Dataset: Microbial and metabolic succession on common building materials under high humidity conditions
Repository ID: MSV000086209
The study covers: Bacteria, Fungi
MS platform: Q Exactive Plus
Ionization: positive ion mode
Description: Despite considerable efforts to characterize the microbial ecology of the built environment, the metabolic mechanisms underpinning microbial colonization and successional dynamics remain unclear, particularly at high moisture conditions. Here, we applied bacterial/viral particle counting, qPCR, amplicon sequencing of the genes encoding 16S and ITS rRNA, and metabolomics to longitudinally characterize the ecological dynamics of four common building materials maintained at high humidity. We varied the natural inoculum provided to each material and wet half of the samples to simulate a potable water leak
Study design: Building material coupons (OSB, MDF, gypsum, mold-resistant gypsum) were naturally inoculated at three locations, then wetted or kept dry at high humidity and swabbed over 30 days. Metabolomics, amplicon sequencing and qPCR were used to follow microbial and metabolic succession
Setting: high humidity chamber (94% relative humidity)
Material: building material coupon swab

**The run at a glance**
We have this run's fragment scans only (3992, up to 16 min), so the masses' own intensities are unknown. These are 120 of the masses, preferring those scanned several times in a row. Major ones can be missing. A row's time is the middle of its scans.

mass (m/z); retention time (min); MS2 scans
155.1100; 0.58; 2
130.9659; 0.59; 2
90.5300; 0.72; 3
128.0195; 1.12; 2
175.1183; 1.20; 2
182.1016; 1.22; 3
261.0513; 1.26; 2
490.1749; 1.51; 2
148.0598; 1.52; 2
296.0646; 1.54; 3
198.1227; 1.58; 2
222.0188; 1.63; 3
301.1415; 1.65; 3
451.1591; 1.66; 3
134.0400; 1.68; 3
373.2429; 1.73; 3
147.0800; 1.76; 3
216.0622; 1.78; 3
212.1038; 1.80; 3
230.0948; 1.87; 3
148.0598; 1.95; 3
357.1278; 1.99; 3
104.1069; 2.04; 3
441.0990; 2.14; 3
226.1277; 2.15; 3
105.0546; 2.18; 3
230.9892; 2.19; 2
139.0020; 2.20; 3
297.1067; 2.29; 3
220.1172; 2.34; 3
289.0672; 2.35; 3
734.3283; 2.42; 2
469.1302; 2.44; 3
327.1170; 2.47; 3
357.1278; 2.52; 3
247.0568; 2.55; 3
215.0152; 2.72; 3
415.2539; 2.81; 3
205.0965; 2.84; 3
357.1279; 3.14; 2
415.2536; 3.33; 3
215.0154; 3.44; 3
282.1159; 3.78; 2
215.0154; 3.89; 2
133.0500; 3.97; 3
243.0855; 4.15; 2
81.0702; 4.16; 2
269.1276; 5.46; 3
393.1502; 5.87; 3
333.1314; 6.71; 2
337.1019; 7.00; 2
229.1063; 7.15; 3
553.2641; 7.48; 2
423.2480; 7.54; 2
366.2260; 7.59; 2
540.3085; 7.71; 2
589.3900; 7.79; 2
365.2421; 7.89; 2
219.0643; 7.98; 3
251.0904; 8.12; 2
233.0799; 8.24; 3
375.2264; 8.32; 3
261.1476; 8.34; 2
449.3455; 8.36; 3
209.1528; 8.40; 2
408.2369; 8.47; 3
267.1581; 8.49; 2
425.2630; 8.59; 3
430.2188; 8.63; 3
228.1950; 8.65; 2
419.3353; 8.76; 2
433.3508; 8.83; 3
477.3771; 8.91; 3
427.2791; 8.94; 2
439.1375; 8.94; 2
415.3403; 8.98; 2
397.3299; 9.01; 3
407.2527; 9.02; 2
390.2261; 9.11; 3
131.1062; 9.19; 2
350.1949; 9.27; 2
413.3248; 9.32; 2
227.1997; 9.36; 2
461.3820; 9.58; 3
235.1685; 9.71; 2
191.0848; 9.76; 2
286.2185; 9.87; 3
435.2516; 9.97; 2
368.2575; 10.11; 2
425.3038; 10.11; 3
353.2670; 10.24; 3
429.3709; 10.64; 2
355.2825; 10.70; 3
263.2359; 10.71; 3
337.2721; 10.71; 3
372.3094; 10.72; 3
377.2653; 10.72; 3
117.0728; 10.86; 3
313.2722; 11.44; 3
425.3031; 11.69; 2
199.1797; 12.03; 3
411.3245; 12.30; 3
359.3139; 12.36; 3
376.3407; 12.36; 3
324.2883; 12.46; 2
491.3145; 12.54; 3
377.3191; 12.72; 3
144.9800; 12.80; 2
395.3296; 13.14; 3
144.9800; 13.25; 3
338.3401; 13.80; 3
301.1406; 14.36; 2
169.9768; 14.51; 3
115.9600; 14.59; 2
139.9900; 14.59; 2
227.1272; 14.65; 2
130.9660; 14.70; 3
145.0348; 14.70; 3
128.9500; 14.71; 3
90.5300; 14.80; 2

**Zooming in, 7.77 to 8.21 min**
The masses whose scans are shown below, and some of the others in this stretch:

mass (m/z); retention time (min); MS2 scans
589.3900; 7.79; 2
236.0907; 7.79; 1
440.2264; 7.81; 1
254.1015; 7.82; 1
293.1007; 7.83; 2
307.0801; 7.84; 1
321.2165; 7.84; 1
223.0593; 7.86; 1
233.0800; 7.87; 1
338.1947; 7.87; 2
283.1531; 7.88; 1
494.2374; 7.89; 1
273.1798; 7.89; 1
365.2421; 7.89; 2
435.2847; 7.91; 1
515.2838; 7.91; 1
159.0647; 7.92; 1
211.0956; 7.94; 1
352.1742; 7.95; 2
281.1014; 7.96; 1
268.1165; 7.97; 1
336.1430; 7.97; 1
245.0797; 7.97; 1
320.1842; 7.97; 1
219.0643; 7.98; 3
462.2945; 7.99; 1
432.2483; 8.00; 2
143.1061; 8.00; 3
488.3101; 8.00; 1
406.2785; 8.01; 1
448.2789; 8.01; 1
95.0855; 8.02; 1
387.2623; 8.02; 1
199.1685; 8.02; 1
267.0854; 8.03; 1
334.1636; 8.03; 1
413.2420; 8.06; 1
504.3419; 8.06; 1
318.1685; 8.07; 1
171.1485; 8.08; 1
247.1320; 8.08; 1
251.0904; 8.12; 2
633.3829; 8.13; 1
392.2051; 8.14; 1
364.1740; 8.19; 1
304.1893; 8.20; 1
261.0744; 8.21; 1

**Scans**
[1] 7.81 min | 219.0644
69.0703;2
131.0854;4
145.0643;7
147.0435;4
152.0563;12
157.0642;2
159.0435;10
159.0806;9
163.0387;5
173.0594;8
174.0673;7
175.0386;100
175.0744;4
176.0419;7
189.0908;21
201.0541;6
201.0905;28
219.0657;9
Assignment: The ion is C12H11O4+. Estimated probability 1.00.
Peak assignments:
- 131.0854 C10H11+ (loss of C2O4)
- 145.0643 C10H9O+ (loss of C2H2O3)
- 159.0435 C10H7O2+ (loss of C2H4O2)
- 163.0387 C9H7O3+ (loss of C3H4O)
- 173.0594 C11H9O2+ (loss of CH2O2)
- 175.0386 C10H7O3+ (loss of C2H4O)
- 175.0744 C11H11O2+ (loss of CO2)
- 201.0541 C12H9O3+ (loss of H2O)
- 219.0657 C12H11O4+ precursor

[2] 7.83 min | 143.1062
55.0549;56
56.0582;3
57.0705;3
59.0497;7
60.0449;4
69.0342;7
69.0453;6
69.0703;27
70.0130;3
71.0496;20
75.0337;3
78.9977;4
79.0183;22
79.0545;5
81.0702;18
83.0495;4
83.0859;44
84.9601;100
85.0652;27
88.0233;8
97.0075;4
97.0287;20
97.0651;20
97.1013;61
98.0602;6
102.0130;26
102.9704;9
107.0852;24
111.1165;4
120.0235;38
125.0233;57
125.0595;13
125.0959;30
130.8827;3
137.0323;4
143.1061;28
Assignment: C8H15O2+; most likely C8H14O2 as [M+H]+. No structure assigned. Estimated probability 0.88.
Peak assignments:
- 55.0549 C4H7+ (loss of C4H8O2)
- 59.0497 C3H7O+ (loss of C5H8O)
- 69.0342 C4H5O+ (loss of C4H10O)
- 69.0703 C5H9+ (loss of C3H6O2)
- 71.0496 C4H7O+ (loss of C4H8O)
- 79.0545 C6H7+
- 81.0702 C6H9+ (loss of C2H6O2)
- 83.0859 C6H11+ (loss of C2H4O2)
- 85.0652 C5H9O+ (loss of C3H6O)
- 97.0651 C6H9O+ (loss of C2H6O)
- 97.1013 C7H13+ (loss of CH2O2)
- 107.0852 C8H11+ (loss of 2 H2O)
- 125.0959 C8H13O+ (loss of H2O)
- 143.1061 C8H15O2+ precursor

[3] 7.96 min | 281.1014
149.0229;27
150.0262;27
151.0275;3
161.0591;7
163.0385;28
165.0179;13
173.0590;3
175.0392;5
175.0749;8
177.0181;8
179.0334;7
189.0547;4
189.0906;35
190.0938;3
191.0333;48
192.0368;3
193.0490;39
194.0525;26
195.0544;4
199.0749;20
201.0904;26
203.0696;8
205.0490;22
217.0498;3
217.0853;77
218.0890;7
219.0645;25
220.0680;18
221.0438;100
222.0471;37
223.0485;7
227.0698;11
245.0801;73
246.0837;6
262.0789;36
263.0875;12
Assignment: Tentatively CC(O)CC(O)Cc1cc2cc(O)cc(O)c2c(=O)o1 (C14H16O6, [M+H]+). Estimated probability 0.57. Likely class: Isocoumarins and derivatives.
Candidates for C14H16O6 [M+H]+, with the chance of each:
- CC(O)CC(O)Cc1cc2cc(O)cc(O)c2c(=O)o1: 0.57
- none of these: 0.43
Peak assignments:
- 149.0229 C8H5O3+
- 161.0591 C10H9O2+
- 163.0385 C9H7O3+
- 165.0179 C8H5O4+
- 175.0392 C10H7O3+
- 175.0749 C11H11O2+
- 177.0181 C9H5O4+
- 179.0334 C9H7O4+
- 189.0547 C11H9O3+ (loss of C3H8O3)
- 189.0906 C12H13O2+ (loss of C2H4O4)
- 191.0333 C10H7O4+ (loss of C4H10O2)
- 193.0490 C10H9O4+ (loss of C4H8O2)
- 199.0749 C13H11O2+
- 201.0904 C13H13O2+ (loss of CH4O4)
- 203.0696 C12H11O3+ (loss of C2H6O3)
- 205.0490 C11H9O4+ (loss of C3H8O2)
- 217.0853 C13H13O3+ (loss of CH2O2 + H2O)
- 219.0645 C12H11O4+ (loss of C2H6O2)
- 221.0438 C11H9O5+ (loss of C3H8O)
- 227.0698 C14H11O3+ (loss of 3 H2O)
- 245.0801 C14H13O4+ (loss of 2 H2O)

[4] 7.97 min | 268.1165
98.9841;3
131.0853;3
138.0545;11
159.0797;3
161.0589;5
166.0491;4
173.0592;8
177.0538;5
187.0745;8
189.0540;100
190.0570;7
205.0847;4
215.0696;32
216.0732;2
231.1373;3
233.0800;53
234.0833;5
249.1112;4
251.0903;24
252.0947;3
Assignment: C13H18NO5+; most likely C13H14O5 as [M+NH4]+. No structure assigned. Estimated probability 0.98.
Peak assignments:
- 161.0589 C10H9O2+
- 173.0592 C11H9O2+
- 177.0538 C10H9O3+ (loss of C3H9NO2)
- 187.0745 C12H11O2+
- 189.0540 C11H9O3+
- 215.0696 C13H11O3+ (loss of 2 H2O + NH3)
- 233.0800 C13H13O4+ (loss of H2O + NH3)
- 251.0903 C13H15O5+ (loss of NH3)

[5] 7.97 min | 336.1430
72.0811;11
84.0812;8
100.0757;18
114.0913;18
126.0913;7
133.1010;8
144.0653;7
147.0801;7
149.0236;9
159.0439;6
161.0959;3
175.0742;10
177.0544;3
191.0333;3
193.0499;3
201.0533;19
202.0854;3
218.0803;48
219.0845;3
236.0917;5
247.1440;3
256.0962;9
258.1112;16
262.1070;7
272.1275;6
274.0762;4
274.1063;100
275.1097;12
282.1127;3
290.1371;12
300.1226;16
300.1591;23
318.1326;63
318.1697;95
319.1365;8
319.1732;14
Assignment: The ion is C17H22NO6+. Estimated probability 0.94.
Peak assignments:
- 72.0811 C4H10N+
- 84.0812 C5H10N+
- 100.0757 C5H10NO+
- 114.0913 C6H12NO+
- 126.0913 C7H12NO+
- 133.1010 C10H13+
- 144.0653 C6H10NO3+
- 147.0801 C10H11O+
- 149.0236 C8H5O3+
- 159.0439 C10H7O2+
- 175.0742 C11H11O2+
- 218.0803 C12H12NO3+
- 236.0917 C12H14NO4+
- 256.0962 C15H14NO3+
- 258.1112 C15H16NO3+ (loss of C2H6O3)
- 262.1070 C14H16NO4+ (loss of C3H6O2)
- 272.1275 C16H18NO3+ (loss of CH2O2 + H2O)
- 274.1063 C15H16NO4+ (loss of C2H6O2)
- 300.1226 C17H18NO4+ (loss of 2 H2O)
- 318.1326 C17H20NO5+ (loss of H2O)

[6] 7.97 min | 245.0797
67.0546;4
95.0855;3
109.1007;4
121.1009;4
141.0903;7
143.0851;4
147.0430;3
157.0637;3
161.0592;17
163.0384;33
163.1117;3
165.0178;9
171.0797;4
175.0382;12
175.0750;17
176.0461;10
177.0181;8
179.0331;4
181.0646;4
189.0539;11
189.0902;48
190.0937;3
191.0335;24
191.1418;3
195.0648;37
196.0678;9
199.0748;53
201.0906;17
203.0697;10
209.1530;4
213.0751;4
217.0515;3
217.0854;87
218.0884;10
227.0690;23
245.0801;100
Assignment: Comes out with scan 3, and together they fit one molecule, C14H16O6, as [M+H]+ there and [M+H-2H2O]+ here. The ion is then C14H13O4+.
Peak assignments:
- 67.0546 C5H7+
- 147.0430 C9H7O2+ (loss of C5H6O2)
- 157.0637 C11H9O+ (loss of C3H4O3)
- 161.0592 C10H9O2+ (loss of C4H4O2)
- 163.0384 C9H7O3+ (loss of C5H6O)
- 165.0178 C8H5O4+ (loss of C6H8)
- 171.0797 C12H11O+ (loss of C2H2O3)
- 175.0382 C10H7O3+ (loss of C4H6O)
- 175.0750 C11H11O2+ (loss of C3H2O2)
- 176.0461 C10H8O3+•
- 177.0181 C9H5O4+ (loss of C5H8)
- 179.0331 C9H7O4+ (loss of C5H6)
- 181.0646 C13H9O+ (loss of CH2O2 + H2O)
- 189.0539 C11H9O3+ (loss of C3H4O)
- 189.0902 C12H13O2+ (loss of C2O2)
- 191.0335 C10H7O4+ (loss of C4H6)
- 199.0748 C13H11O2+ (loss of CH2O2)
- 201.0906 C13H13O2+ (loss of CO2)
- 203.0697 C12H11O3+ (loss of C2H2O)
- 217.0854 C13H13O3+ (loss of CO)
- 245.0801 C14H13O4+ precursor

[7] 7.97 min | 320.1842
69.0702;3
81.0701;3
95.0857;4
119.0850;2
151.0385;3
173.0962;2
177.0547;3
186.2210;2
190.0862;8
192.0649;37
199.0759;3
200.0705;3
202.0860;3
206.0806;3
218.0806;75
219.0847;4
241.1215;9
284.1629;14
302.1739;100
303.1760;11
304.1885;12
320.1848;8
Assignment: The ion is C18H26NO4+. Estimated probability 0.99.
Peak assignments:
- 190.0862 C11H12NO2+
- 192.0649 C10H10NO3+
- 218.0806 C12H12NO3+
- 241.1215 C16H17O2+
- 302.1739 C18H24NO3+ (loss of H2O)
- 320.1848 C18H26NO4+ precursor

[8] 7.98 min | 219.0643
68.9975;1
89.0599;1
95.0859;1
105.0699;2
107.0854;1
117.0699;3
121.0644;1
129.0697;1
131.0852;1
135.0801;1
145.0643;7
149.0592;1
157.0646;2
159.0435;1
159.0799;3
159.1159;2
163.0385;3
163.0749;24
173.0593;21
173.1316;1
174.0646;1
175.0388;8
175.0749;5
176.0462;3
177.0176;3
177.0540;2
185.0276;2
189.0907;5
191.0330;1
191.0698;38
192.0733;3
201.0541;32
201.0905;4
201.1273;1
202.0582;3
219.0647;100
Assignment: Level 3: related to the [M+H]+ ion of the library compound, Cc1oc(=O)c2c(O)cc(O)c(C=O)c2c1C, with -O (-15.9949 Da). That gives C12H10O4 ([M+H]+). The link is tentative.
Peak assignments:
- 105.0699 C8H9+
- 117.0699 C9H9+
- 121.0644 C8H9O+ (loss of C4H2O3)
- 129.0697 C10H9+ (loss of C2H2O4)
- 135.0801 C9H11O+ (loss of C3O3)
- 145.0643 C10H9O+ (loss of C2H2O3)
- 149.0592 C9H9O2+ (loss of C3H2O2)
- 157.0646 C11H9O+ (loss of CH2O3)
- 159.0435 C10H7O2+ (loss of C2H4O2)
- 163.0385 C9H7O3+ (loss of C3H4O)
- 163.0749 C10H11O2+ (loss of C2O2)
- 173.0593 C11H9O2+ (loss of CH2O2)
- 175.0388 C10H7O3+ (loss of C2H4O)
- 175.0749 C11H11O2+ (loss of CO2)
- 177.0540 C10H9O3+ (loss of C2H2O)
- 191.0330 C10H7O4+ (loss of C2H4)
- 191.0698 C11H11O3+ (loss of CO)
- 201.0541 C12H9O3+ (loss of H2O)
- 219.0647 C12H11O4+ precursor

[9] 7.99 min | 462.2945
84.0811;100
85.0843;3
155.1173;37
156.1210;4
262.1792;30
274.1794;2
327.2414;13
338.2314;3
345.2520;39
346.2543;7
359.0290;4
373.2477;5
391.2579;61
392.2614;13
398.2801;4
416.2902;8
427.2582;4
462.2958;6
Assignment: C25H40N3O5+; most likely C25H39N3O5 as [M+H]+. No structure assigned. Estimated probability 0.78.
Peak assignments:
- 84.0811 C5H10N+
- 155.1173 C8H15N2O+
- 262.1792 C16H24NO2+
- 327.2414 C21H31N2O+
- 345.2520 C21H33N2O2+
- 373.2477 C22H33N2O3+ (loss of C3H7NO2)
- 391.2579 C22H35N2O4+ (loss of C3H5NO)
- 398.2801 C24H36N3O2+ (loss of CH2O2 + H2O)
- 416.2902 C24H38N3O3+ (loss of CH2O2)
- 462.2958 C25H40N3O5+ precursor

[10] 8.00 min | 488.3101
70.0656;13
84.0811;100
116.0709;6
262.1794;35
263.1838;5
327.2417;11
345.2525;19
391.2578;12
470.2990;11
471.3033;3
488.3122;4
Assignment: Ion formula probably C27H42N3O5+. Estimated probability 0.82.
Peak assignments:
- 70.0656 C4H8N+
- 84.0811 C5H10N+
- 116.0709 C5H10NO2+
- 262.1794 C16H24NO2+
- 327.2417 C21H31N2O+
- 345.2525 C21H33N2O2+
- 391.2578 C22H35N2O4+ (loss of C5H7NO)
- 470.2990 C27H40N3O4+ (loss of H2O)
- 488.3122 C27H42N3O5+ precursor

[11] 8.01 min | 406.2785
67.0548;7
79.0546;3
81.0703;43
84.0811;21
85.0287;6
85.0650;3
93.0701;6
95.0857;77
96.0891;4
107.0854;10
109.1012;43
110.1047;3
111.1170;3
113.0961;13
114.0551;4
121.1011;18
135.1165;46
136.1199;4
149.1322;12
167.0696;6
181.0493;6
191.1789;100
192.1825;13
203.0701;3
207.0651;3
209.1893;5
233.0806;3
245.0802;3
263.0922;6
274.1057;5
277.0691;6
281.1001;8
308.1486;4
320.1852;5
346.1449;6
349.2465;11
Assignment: Ion formula probably C20H40NO7+. Estimated probability 0.64.
Peak assignments:
- 67.0548 C5H7+
- 81.0703 C6H9+
- 85.0287 C4H5O2+
- 93.0701 C7H9+
- 95.0857 C7H11+
- 107.0854 C8H11+
- 109.1012 C8H13+
- 113.0961 C7H13O+
- 121.1011 C9H13+
- 135.1165 C10H15+
- 149.1322 C11H17+
- 167.0696 C9H11O3+
- 181.0493 C9H9O4+
- 191.1789 C14H23+
- 209.1893 C14H25O+

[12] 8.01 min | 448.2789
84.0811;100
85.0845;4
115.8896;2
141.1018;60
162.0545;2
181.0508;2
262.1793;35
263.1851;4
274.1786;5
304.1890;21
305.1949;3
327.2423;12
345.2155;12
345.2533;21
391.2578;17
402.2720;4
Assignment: Ion formula probably C24H38N3O5+. Estimated probability 0.86.
Peak assignments:
- 84.0811 C5H10N+
- 141.1018 C7H13N2O+
- 262.1793 C16H24NO2+
- 327.2423 C21H31N2O+
- 345.2155 C20H29N2O3+
- 345.2533 C21H33N2O2+
- 391.2578 C22H35N2O4+ (loss of C2H3NO)

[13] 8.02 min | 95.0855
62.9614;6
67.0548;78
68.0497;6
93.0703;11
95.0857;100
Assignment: The ion is C7H11+. Estimated probability 0.99.
Peak assignments:
- 67.0548 C5H7+ (loss of C2H4)
- 95.0857 C7H11+ precursor

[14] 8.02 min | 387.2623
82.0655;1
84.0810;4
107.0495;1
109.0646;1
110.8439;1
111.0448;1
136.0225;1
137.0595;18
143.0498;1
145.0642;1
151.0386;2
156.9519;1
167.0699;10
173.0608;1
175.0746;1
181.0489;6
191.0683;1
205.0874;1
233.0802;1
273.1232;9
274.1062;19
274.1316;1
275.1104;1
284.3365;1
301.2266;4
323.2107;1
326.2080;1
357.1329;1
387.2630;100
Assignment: Small ions: 84.0810 C5H10N+, 82.0655 C5H8N+.

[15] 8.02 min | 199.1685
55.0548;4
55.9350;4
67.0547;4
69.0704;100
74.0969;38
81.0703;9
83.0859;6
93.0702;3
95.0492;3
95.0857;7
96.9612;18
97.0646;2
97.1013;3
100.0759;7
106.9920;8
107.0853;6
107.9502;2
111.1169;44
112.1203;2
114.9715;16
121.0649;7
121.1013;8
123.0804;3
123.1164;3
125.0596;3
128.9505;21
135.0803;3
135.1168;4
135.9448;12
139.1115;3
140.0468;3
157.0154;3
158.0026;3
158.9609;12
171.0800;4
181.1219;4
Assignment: C12H23O2+; most likely C12H22O2 as [M+H]+. No structure assigned. Estimated probability 0.87.
Peak assignments:
- 69.0704 C5H9+
- 81.0703 C6H9+
- 83.0859 C6H11+
- 95.0857 C7H11+
- 107.0853 C8H11+
- 111.1169 C8H15+ (loss of C4H8O2)
- 121.1013 C9H13+

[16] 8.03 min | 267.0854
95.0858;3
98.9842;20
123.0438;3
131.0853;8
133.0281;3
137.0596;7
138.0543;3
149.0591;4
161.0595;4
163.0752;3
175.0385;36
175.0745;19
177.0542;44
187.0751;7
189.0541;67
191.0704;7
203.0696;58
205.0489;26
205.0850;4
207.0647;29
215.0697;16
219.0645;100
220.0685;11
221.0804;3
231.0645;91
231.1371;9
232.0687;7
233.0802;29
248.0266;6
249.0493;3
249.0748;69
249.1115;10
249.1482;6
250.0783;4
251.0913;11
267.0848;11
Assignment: The ion is C13H15O6+. Estimated probability 1.00.
Peak assignments:
- 131.0853 C10H11+
- 137.0596 C8H9O2+
- 175.0385 C10H7O3+ (loss of C3H8O3)
- 175.0745 C11H11O2+ (loss of C2H4O4)
- 177.0542 C10H9O3+ (loss of C3H6O3)
- 187.0751 C12H11O2+ (loss of CH4O4)
- 189.0541 C11H9O3+ (loss of C2H6O3)
- 191.0704 C11H11O3+ (loss of C2H4O3)
- 203.0696 C12H11O3+ (loss of CH2O2 + H2O)
- 205.0489 C11H9O4+ (loss of C2H6O2)
- 207.0647 C11H11O4+ (loss of C2H4O2)
- 219.0645 C12H11O4+ (loss of CH4O2)
- 231.0645 C13H11O4+ (loss of 2 H2O)
- 249.0748 C13H13O5+ (loss of H2O)
- 267.0848 C13H15O6+ precursor

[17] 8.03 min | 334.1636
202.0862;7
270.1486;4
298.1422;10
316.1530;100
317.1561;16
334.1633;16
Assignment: The ion is C18H24NO5+. Estimated probability 0.93.
Peak assignments:
- 202.0862 C12H12NO2+
- 298.1422 C18H20NO3+ (loss of 2 H2O)
- 316.1530 C18H22NO4+ (loss of H2O)
- 334.1633 C18H24NO5+ precursor

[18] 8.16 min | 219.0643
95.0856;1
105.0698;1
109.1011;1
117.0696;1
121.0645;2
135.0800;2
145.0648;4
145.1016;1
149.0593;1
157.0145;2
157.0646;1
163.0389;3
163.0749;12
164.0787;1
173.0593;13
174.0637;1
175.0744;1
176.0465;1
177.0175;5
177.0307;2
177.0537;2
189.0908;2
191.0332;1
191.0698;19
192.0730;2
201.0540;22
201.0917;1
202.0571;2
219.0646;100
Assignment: The ion is C12H11O4+. Estimated probability 1.00.
Peak assignments:
- 105.0698 C8H9+
- 117.0696 C9H9+
- 121.0645 C8H9O+ (loss of C4H2O3)
- 135.0800 C9H11O+ (loss of C3O3)
- 145.0648 C10H9O+ (loss of C2H2O3)
- 149.0593 C9H9O2+ (loss of C3H2O2)
- 157.0646 C11H9O+ (loss of CH2O3)
- 163.0389 C9H7O3+ (loss of C3H4O)
- 163.0749 C10H11O2+ (loss of C2O2)
- 173.0593 C11H9O2+ (loss of CH2O2)
- 175.0744 C11H11O2+ (loss of CO2)
- 177.0175 C9H5O4+ (loss of C3H6)
- 177.0537 C10H9O3+ (loss of C2H2O)
- 191.0332 C10H7O4+ (loss of C2H4)
- 191.0698 C11H11O3+ (loss of CO)
- 201.0540 C12H9O3+ (loss of H2O)
- 219.0646 C12H11O4+ precursor

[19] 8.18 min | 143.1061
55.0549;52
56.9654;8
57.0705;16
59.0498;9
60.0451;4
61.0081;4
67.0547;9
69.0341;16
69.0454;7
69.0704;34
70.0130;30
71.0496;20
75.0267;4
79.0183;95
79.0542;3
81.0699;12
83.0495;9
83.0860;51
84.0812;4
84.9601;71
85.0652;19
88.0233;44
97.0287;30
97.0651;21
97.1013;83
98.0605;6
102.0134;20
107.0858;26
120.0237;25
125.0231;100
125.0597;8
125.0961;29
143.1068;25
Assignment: C8H15O2+; most likely C8H14O2 as [M+H]+. No structure assigned.

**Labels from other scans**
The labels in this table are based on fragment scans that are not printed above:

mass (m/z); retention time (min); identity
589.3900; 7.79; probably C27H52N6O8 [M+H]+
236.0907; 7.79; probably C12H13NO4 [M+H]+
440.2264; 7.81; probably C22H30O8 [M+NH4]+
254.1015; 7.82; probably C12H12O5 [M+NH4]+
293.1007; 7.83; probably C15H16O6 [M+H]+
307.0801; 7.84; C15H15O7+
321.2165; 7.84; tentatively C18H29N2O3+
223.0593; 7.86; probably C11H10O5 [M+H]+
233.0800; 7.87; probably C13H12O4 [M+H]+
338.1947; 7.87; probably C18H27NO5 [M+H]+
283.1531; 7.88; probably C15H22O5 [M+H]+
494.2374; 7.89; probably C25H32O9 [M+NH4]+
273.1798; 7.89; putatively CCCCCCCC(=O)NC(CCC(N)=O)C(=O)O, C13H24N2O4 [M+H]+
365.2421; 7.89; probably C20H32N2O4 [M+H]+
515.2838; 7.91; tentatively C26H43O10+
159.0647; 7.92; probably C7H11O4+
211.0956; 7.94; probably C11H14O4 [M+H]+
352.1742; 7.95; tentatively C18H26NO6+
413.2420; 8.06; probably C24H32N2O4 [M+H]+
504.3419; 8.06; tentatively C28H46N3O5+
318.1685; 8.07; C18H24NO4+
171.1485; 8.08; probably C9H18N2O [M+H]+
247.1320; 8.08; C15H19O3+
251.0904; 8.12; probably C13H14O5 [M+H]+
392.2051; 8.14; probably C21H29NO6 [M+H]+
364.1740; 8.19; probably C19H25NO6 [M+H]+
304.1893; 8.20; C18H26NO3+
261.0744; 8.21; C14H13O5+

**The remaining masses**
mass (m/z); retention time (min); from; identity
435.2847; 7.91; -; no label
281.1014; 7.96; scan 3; tentatively CC(O)CC(O)Cc1cc2cc(O)cc(O)c2c(=O)o1, C14H16O6 [M+H]+
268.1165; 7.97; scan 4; probably C13H14O5 [M+NH4]+
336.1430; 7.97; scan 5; C17H22NO6+
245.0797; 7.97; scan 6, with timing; probably [M+H-2H2O]+ of the molecule that gives 281.1014 (tentatively CC(O)CC(O)Cc1cc2cc(O)cc(O)c2c(=O)o1)
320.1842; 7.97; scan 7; C18H26NO4+
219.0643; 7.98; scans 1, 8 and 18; probably C12H10O4 [M+H]+
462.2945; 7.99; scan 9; probably C25H39N3O5 [M+H]+
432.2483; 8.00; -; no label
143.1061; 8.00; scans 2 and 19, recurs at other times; probably C8H14O2 [M+H]+ (perhaps background, or a peak's tail)
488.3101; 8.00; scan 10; tentatively C27H42N3O5+
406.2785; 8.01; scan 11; tentatively C20H40NO7+
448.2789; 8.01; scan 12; tentatively C24H38N3O5+
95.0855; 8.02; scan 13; C7H11+
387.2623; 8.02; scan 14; no label
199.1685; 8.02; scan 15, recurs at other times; probably C12H22O2 [M+H]+ (perhaps background, or a peak's tail)
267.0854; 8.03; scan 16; C13H15O6+
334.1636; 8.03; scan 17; C18H24NO5+
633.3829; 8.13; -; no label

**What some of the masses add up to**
- At 7.96 min, 2 masses probably come from one molecule, tentatively CC(O)CC(O)Cc1cc2cc(O)cc(O)c2c(=O)o1 (C14H16O6): 281.1014 [M+H]+ and 245.0797 [M+H-2H2O]+.